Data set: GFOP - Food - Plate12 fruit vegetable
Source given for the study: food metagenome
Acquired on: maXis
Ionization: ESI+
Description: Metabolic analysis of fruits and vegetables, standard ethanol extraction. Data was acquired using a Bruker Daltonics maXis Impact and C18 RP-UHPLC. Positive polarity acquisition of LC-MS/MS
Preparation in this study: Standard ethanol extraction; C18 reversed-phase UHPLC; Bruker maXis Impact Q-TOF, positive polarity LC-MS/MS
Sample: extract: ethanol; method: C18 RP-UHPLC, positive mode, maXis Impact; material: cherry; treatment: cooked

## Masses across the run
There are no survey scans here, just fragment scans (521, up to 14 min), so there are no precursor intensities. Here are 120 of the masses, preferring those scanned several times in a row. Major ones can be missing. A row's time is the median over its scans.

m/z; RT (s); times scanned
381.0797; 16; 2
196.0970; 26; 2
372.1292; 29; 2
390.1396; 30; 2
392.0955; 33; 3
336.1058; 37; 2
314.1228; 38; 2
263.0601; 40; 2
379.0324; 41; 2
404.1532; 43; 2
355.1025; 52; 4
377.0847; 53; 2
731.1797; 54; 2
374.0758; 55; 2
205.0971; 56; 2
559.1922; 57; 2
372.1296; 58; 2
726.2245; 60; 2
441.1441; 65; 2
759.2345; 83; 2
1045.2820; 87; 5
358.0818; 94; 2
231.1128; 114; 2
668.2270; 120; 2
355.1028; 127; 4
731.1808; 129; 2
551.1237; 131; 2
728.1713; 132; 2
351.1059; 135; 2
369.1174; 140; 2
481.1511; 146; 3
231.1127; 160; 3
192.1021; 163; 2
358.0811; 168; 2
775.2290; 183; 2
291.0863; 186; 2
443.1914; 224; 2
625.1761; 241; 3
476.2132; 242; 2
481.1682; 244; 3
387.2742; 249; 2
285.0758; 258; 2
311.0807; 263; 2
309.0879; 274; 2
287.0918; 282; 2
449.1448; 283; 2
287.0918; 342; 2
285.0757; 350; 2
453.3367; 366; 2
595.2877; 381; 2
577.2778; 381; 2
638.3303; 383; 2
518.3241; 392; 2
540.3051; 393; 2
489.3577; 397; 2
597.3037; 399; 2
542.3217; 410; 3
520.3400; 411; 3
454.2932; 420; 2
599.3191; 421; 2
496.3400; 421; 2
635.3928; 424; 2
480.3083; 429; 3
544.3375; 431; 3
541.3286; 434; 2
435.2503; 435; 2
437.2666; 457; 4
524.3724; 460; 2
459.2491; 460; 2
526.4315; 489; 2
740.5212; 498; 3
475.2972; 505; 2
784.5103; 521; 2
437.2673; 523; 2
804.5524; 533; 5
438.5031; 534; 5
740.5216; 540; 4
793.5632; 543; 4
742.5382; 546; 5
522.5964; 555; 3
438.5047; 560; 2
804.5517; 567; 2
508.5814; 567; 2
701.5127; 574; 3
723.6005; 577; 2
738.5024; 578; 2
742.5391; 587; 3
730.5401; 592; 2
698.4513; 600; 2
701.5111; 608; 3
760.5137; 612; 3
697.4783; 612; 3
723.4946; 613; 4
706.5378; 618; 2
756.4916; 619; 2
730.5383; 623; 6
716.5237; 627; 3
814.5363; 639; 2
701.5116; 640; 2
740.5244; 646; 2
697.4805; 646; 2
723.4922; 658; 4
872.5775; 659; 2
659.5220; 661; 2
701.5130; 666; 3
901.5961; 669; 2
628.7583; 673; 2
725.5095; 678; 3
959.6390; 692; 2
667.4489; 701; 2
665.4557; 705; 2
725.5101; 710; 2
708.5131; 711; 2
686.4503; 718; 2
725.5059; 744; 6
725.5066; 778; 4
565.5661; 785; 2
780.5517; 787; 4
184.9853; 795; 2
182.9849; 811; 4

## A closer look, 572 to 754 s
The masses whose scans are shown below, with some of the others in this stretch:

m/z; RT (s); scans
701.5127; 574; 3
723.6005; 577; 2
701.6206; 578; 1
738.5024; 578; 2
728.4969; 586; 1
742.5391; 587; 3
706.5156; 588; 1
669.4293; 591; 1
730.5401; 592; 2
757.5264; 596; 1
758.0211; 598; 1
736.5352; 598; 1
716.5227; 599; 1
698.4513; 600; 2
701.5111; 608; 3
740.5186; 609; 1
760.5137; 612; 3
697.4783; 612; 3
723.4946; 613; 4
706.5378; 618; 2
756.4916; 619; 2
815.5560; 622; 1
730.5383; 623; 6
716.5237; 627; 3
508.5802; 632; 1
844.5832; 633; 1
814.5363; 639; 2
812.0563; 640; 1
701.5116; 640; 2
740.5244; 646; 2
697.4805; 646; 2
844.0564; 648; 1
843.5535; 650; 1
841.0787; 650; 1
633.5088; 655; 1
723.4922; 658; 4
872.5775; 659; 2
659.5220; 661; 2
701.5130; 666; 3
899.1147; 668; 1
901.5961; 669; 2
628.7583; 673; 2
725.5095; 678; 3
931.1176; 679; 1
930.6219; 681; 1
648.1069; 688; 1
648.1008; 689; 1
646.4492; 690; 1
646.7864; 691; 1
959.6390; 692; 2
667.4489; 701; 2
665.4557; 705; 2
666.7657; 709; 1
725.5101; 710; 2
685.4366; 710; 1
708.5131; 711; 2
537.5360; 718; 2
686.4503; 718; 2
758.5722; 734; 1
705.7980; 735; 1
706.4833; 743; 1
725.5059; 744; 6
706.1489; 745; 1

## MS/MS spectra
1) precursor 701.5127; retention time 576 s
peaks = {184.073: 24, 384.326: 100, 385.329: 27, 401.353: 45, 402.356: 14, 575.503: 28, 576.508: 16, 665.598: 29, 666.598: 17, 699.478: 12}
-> Composition C39H74O8P+; not identified further.

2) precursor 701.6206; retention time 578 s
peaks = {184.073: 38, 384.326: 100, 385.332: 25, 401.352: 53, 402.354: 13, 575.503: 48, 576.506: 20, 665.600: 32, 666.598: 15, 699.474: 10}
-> Precursor loses 2 H2O to 665.600. Candidate ion formulas, none certain: C44H81N2O4+ 0.15.

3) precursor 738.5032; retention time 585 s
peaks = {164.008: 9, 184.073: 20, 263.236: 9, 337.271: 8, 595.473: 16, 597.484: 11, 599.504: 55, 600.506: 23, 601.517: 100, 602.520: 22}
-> Best ion formula, uncertain: C39H74NNaO8P+. Likely class: Glycerophospholipids.
Peak assignments:
- 164.008 C2H8NNaO4P+
- 263.236 C18H31O+
- 337.271 C19H38NaO3+
- 595.473 C35H66NO4P+•
- 597.484 C37H66NaO4+
- 601.517 C37H70NaO4+

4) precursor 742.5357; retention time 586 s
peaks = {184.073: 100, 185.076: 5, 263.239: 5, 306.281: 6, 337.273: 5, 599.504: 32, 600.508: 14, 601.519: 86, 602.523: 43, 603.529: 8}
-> Composition C41H77NO8P+; not identified further. Likely class: Glycerophospholipids.
Peak assignments:
- 184.073 C5H15NO4P+
- 337.273 C21H37O3+
- 599.504 C39H67O4+
- 601.519 C39H69O4+

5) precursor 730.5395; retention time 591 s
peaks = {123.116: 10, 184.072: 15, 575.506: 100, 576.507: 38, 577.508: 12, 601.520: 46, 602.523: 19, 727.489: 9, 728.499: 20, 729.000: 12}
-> Composition C40H77NO8P+; not identified further.

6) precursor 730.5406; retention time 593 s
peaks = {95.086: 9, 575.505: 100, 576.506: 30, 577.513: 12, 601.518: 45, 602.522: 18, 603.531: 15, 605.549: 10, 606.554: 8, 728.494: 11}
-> Composition C40H77NO8P+; not identified further. Likely class: Glycerophospholipids.
Peak assignments:
- 95.086 C7H11+
- 575.505 C37H67O4+
- 601.518 C39H69O4+
- 603.531 C39H71O4+
- 605.549 C39H73O4+

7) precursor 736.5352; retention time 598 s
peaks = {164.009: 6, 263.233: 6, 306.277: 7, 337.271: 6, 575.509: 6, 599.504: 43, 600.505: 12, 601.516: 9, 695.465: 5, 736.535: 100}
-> Best ion formula, uncertain: C40H75NNaO9+. A better scan would help confirm this.
Peak assignments:
- 263.233 C16H32NaO+
- 306.277 C18H37NNaO+
- 337.271 C19H38NaO3+
- 599.504 C39H67O4+
- 736.535 precursor

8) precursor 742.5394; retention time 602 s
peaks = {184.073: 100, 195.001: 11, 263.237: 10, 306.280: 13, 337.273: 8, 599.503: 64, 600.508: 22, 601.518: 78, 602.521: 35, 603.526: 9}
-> Composition C41H77NO8P+; not identified further. Likely class: Glycerophospholipids.
Peak assignments:
- 184.073 C5H15NO4P+
- 263.237 C18H31O+
- 306.280 C20H36NO+
- 337.273 C21H37O3+
- 599.503 C39H67O4+
- 601.518 C39H69O4+

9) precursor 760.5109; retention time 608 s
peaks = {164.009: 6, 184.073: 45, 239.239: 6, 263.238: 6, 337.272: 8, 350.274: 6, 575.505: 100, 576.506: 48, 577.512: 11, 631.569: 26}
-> PS 34:2, C40H74NO10P, [M+H]+; phosphatidylserine by its class-specific fragments.
Peak assignments:
- 263.238 C18H31O+
- 337.272 C21H37O3+
- 575.505 C37H67O4+

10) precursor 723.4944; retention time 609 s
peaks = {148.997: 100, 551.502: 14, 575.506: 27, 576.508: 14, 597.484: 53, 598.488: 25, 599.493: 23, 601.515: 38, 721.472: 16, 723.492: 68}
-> Tentatively 1-palmitoyl-2-linoleoyl-glycero-3-phosphoethanol, CCCCCC=CCC=CCCCCCCCC(=O)OC(COC(=O)CCCCCCCCCCCCCCC)COP(=O)(O)OCC or a related isomer (C39H73O8P, [M+Na]+).
Peak assignments:
- 148.997 C2H7NaO4P+
- 575.506 C37H67O4+
- 601.515 C37H70NaO4+
- 723.492 precursor

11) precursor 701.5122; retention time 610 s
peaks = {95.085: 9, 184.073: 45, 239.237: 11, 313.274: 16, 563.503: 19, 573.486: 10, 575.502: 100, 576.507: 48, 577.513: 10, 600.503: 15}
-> Appears at about the same time as scan 10, and together they fit one molecule, C39H73O8P, as [M+Na]+ there and [M+H]+ here. Without that clue: By mass alone: 95.085 C7H11+.

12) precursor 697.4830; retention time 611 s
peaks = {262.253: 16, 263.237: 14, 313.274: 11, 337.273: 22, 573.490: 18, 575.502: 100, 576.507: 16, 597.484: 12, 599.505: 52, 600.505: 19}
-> Tentatively the lipid PA 36:4 (C39H69O8P, [M+H]+).
Peak assignments:
- 263.237 C18H31O+
- 313.274 C19H37O3+
- 337.273 C21H37O3+
- 575.502 C37H67O4+
- 597.484 C39H65O4+
- 599.505 C39H67O4+ loss of H3PO4

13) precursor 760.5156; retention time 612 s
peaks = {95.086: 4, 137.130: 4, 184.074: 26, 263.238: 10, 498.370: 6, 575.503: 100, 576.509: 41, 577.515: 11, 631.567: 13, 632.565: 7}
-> PS 34:2, C40H74NO10P, [M+H]+; phosphatidylserine by its class-specific fragments.
Peak assignments:
- 95.086 C7H11+
- 263.238 C18H31O+
- 498.370 C28H53NO4P+
- 575.503 C37H67O4+
- 576.509 C33H71NO4P+

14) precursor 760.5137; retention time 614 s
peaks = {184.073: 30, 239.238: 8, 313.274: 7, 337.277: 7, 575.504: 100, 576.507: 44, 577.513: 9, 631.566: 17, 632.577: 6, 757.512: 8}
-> phosphatidylserine; PS 34:2; C40H74NO10P; [M+H]+.
Peak assignments:
- 313.274 C19H37O3+
- 575.504 C37H67O4+

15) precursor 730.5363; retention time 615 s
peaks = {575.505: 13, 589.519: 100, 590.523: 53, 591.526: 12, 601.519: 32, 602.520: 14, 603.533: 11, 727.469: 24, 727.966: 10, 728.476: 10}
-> Composition C40H77NO8P+; not identified further.
Peak assignments:
- 575.505 C37H67O4+
- 589.519 C38H69O4+
- 601.519 C39H69O4+
- 603.533 C39H71O4+

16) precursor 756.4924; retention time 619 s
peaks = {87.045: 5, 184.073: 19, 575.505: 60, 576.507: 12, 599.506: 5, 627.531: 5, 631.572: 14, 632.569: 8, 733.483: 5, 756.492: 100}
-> Tentatively the lipid LPC 36:10 (C44H70NO7P, [M+H]+). A better scan would help confirm this.
Peak assignments:
- 87.045 C4H7O2+
- 184.073 C5H15NO4P+
- 575.505 C37H67O4+
- 627.531 C41H71O4+
- 756.492 precursor

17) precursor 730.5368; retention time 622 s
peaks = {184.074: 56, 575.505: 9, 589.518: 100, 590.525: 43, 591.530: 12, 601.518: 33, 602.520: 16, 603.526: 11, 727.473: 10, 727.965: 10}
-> Composition C40H77NO8P+; not identified further. Likely class: Glycerophospholipids.
Peak assignments:
- 184.074 C5H15NO4P+
- 575.505 C37H67O4+
- 589.518 C38H69O4+
- 590.525 C34H73NO4P+
- 601.518 C39H69O4+

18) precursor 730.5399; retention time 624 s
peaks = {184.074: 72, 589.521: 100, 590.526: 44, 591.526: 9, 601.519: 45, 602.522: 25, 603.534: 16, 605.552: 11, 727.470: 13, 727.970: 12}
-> Composition C40H77NO8P+; not identified further. Likely class: Glycerophospholipids.
Peak assignments:
- 184.074 C5H15NO4P+
- 589.521 C38H69O4+
- 601.519 C39H69O4+
- 603.534 C39H71O4+
- 605.552 C39H73O4+

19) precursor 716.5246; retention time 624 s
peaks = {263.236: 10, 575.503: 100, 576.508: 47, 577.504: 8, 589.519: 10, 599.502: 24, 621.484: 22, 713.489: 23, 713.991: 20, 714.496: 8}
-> [M+H]+ of PE 34:2, C39H74NO8P (rule-based lipid annotation). Only the total of carbons and double bonds is known.
Peak assignments:
- 263.236 C18H31O+
- 575.503 C37H67O4+
- 589.519 C38H69O4+
- 621.484 C34H70O7P+ loss of C5H5NO

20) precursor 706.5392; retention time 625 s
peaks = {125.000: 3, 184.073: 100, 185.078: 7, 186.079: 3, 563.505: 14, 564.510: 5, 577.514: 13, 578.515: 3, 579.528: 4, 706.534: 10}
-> Level 3: PC 30:0 | C38H76NO8P | [M+H]+.
Peak assignments:
- 184.073 C5H15NO4P+
- 563.505 C36H67O4+
- 706.534 precursor

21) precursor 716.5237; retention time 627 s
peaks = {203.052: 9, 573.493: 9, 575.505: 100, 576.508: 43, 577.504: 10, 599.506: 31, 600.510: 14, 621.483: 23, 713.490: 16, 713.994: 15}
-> Composition C39H75NO8P+; not identified further. Likely class: Glycerophospholipids.
Peak assignments:
- 575.505 C37H67O4+
- 621.483 C34H70O7P+ loss of C5H5NO

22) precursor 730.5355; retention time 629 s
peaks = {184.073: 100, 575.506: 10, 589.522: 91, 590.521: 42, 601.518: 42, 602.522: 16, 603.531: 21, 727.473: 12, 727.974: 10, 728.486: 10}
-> Composition C40H77NO8P+; not identified further. Likely class: Glycerophospholipids.
Peak assignments:
- 184.073 C5H15NO4P+
- 601.518 C39H69O4+
- 603.531 C39H71O4+

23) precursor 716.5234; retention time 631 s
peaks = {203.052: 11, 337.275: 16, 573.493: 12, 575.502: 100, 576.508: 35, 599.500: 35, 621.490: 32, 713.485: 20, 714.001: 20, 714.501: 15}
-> Composition C39H75NO8P+; not identified further. Likely class: Glycerophospholipids.
Peak assignments:
- 337.275 C21H37O3+
- 575.502 C37H67O4+
- 621.490 C37H68NO4P+•

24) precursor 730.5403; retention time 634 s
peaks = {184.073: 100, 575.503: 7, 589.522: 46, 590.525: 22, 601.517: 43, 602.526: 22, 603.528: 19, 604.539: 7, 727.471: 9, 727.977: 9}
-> Composition C40H77NO8P+; not identified further. Likely class: Glycerophospholipids.
Peak assignments:
- 184.073 C5H15NO4P+
- 575.503 C37H67O4+
- 601.517 C39H69O4+
- 602.526 C35H73NO4P+

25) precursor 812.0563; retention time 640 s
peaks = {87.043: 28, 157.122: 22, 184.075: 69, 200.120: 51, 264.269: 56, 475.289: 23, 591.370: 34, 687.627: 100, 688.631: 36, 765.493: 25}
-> By mass alone: 157.122 C9H17O2+, 87.043 C4H7O2+.

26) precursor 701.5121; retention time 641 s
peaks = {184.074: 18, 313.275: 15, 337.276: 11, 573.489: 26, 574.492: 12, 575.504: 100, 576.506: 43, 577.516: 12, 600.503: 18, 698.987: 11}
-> Tentatively CCCCCC=CCC=CCCCCCCCC(=O)OCC(COP(=O)(O)OCC)OC(=O)CCCCCCCCCCCCCCC or a related isomer (C39H73O8P, [M+H]+). Likely class: Glycerophospholipids. A better scan would help confirm this.
Peak assignments:
- 313.275 C19H37O3+
- 573.489 C37H65O4+
- 575.504 C37H67O4+
- 577.516 C37H69O4+

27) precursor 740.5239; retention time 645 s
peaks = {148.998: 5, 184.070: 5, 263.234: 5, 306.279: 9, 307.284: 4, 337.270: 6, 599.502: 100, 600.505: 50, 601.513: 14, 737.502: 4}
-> Level 3: PE 36:4 | C41H74NO8P | [M+H]+.
Peak assignments:
- 306.279 C20H36NO+
- 599.502 C39H67O4+

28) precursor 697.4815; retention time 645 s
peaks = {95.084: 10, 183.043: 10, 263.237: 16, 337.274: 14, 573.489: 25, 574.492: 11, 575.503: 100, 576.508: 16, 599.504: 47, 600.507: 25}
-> C39H70O8P+; most likely C39H69O8P as [M+H]+. No structure assigned. Likely class: Glycerophospholipids.
Peak assignments:
- 95.084 C7H11+
- 263.237 C18H31O+
- 337.274 C21H37O3+
- 573.489 C37H65O4+
- 575.503 C37H67O4+
- 599.504 C39H67O4+ loss of H3PO4

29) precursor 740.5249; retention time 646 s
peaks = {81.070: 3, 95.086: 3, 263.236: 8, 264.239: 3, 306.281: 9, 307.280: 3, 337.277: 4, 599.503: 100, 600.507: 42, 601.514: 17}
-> Lipid: PE 36:4 (C41H74NO8P, [M+H]+).
Peak assignments:
- 263.236 C18H31O+
- 599.503 C39H67O4+

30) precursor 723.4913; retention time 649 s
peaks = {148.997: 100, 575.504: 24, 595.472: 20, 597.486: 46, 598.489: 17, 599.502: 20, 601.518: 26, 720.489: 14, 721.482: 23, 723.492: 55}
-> Best ion formula, uncertain: C39H73NaO8P+. This ion alone may not settle the call.
Peak assignments:
- 148.997 C2H7NaO4P+
- 575.504 C37H67O4+
- 599.502 C37H68NaO4+
- 601.518 C37H70NaO4+
- 723.492 precursor

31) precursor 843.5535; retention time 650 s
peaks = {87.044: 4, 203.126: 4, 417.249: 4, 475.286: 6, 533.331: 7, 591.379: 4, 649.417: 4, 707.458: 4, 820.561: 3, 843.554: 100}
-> By mass alone: 87.044 C4H7O2+.

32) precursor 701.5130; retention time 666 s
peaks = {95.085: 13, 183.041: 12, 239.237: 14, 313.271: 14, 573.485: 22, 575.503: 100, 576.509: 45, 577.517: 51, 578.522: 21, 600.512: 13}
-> Tentatively 1-palmitoyl-2-linoleoyl-glycero-3-phosphoethanol, CCCCCC=CCC=CCCCCCCCC(=O)OC(COC(=O)CCCCCCCCCCCCCCC)COP(=O)(O)OCC or a related isomer (C39H73O8P, [M+H]+). Likely class: Glycerophospholipids.
Peak assignments:
- 95.085 C7H11+
- 183.041 C5H12O5P+
- 239.237 C16H31O+
- 573.485 C37H65O4+
- 575.503 C37H67O4+
- 577.517 C37H69O4+
- 600.512 C39H68O4+•

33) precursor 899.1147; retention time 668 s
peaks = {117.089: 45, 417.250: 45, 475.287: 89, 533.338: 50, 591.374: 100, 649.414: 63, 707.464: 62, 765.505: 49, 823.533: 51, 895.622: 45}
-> Not annotated.

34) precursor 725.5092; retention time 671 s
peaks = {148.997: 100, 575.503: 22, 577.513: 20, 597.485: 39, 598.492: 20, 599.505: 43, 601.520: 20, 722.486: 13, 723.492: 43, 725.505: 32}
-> C39H75NaO8P+; most likely C39H75O8P as [M+Na]+. No structure assigned. Likely class: Glycerophospholipids.
Peak assignments:
- 148.997 C2H7NaO4P+
- 577.513 C35H70NaO4+
- 725.505 precursor

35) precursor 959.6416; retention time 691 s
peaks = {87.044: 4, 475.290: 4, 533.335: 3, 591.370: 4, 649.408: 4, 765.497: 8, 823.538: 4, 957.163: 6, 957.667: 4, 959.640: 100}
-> By mass alone: 87.044 C4H7O2+.

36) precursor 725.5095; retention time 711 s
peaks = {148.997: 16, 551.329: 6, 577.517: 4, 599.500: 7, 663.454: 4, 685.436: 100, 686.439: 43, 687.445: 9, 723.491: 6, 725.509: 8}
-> Best ion formula, uncertain: C39H75NaO8P+. Much of the strong signal is not assigned to this ion.

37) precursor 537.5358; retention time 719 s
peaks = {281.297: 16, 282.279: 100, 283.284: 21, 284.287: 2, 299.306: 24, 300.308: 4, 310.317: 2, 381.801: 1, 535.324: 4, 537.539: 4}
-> Tentatively N-[2-(hexadecanoylamino)ethyl]hexadecanamide, CCCCCCCCCCCCCCCC(=O)NCCNC(=O)CCCCCCCCCCCCCCC or a related isomer (C34H68N2O2, [M+H]+). Likely class: Fatty Acyls. A better scan would help confirm this.
Peak assignments:
- 282.279 C18H36NO+
- 299.306 C18H39N2O+
- 537.539 precursor

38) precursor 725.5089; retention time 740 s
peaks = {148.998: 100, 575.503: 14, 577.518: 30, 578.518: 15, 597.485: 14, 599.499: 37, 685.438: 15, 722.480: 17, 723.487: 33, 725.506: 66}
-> C39H75NaO8P+; most likely C39H75O8P as [M+Na]+. No structure assigned.
Peak assignments:
- 148.998 C2H7NaO4P+
- 599.499 C37H68NaO4+
- 725.506 precursor

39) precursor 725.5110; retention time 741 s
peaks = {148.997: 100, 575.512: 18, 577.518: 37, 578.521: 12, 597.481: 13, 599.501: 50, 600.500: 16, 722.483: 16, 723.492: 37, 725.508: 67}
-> C39H75NaO8P+; most likely C39H75O8P as [M+Na]+. No structure assigned. Likely class: Glycerophospholipids.
Peak assignments:
- 148.997 C2H7NaO4P+
- 599.501 C37H68NaO4+
- 725.508 precursor

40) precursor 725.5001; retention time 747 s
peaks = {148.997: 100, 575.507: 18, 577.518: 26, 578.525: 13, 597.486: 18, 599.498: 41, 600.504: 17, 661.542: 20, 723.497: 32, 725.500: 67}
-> Best ion formula, uncertain: C39H73NaO8P+. What was isolated is the M+2 isotope of that ion.

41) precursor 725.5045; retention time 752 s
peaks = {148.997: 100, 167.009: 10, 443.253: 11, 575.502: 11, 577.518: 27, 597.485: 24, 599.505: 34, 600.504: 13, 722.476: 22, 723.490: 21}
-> C39H75NaO8P+; most likely C39H75O8P as [M+Na]+. No structure assigned. Likely class: Glycerophospholipids.
Peak assignments:
- 148.997 C2H7NaO4P+
- 167.009 C2H9NaO5P+
- 443.253 C21H41NaO6P+

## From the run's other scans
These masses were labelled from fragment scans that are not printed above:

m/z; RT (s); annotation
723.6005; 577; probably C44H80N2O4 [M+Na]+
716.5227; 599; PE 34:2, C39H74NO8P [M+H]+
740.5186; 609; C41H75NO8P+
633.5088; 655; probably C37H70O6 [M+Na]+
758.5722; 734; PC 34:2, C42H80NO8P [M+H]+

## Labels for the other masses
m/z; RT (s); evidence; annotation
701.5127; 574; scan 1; probably C39H74O8P+
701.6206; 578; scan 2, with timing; probably [M+H]+ of the molecule that gives 723.6005 (C44H80N2O4)
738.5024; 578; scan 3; tentatively C39H74NNaO8P+
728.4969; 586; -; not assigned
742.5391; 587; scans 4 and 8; C41H77NO8P+
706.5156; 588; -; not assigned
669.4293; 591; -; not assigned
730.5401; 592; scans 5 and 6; probably C40H77NO8P+
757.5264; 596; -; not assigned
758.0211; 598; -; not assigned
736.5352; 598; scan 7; tentatively C40H75NNaO9+
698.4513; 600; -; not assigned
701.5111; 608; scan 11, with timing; probably [M+H]+ of the molecule that gives 723.4946 (C39H73O8P)
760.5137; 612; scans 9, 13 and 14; PS 34:2, C40H74NO10P [M+H]+
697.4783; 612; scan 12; tentatively PA 36:4, C39H69O8P [M+H]+
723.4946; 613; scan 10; tentatively 1-palmitoyl-2-linoleoyl-glycero-3-phosphoethanol or an isomer, C39H73O8P [M+Na]+
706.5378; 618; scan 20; PC 30:0, C38H76NO8P [M+H]+
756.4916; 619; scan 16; tentatively LPC 36:10, C44H70NO7P [M+H]+
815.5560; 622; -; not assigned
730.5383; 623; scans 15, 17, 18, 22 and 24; C40H77NO8P+
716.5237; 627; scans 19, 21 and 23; PE 34:2, C39H74NO8P [M+H]+
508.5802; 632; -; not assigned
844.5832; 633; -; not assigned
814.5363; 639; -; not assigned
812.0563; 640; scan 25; not assigned
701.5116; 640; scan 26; tentatively CCCCCC=CCC=CCCCCCCCC(=O)OCC(COP(=O)(O)OCC)OC(=O)CCCCCCCCCCCCCCC or an isomer, C39H73O8P [M+H]+
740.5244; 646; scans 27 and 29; PE 36:4, C41H74NO8P [M+H]+
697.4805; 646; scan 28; probably C39H69O8P [M+H]+
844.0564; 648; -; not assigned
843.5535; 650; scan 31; not assigned
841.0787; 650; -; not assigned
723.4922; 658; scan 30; tentatively C39H73NaO8P+
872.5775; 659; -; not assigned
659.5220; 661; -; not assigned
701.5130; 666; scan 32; tentatively 1-palmitoyl-2-linoleoyl-glycero-3-phosphoethanol or an isomer, C39H73O8P [M+H]+
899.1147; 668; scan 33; not assigned
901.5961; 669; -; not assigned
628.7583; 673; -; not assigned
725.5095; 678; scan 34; probably C39H75O8P [M+Na]+
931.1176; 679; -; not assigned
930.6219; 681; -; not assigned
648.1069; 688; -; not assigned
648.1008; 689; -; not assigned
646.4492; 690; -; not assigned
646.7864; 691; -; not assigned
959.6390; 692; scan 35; not assigned
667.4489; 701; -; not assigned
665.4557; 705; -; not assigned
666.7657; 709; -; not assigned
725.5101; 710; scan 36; tentatively C39H75NaO8P+ (the spectrum may be mixed)
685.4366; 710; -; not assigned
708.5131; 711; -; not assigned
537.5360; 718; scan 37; tentatively N-[2-(hexadecanoylamino)ethyl]hexadecanamide or an isomer, C34H68N2O2 [M+H]+, usually a lab contaminant
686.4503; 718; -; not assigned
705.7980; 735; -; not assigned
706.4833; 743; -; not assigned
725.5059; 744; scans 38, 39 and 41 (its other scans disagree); probably C39H75O8P [M+Na]+
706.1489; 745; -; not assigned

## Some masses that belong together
- At 577 s, 2 masses probably come from one molecule, C44H80N2O4: 723.6005 [M+Na]+ and 701.6206 [M+H]+.
- At 613 s, 2 masses probably come from one molecule, tentatively 1-palmitoyl-2-linoleoyl-glycero-3-phosphoethanol or an isomer (C39H73O8P): 723.4946 [M+Na]+ and 701.5111 [M+H]+.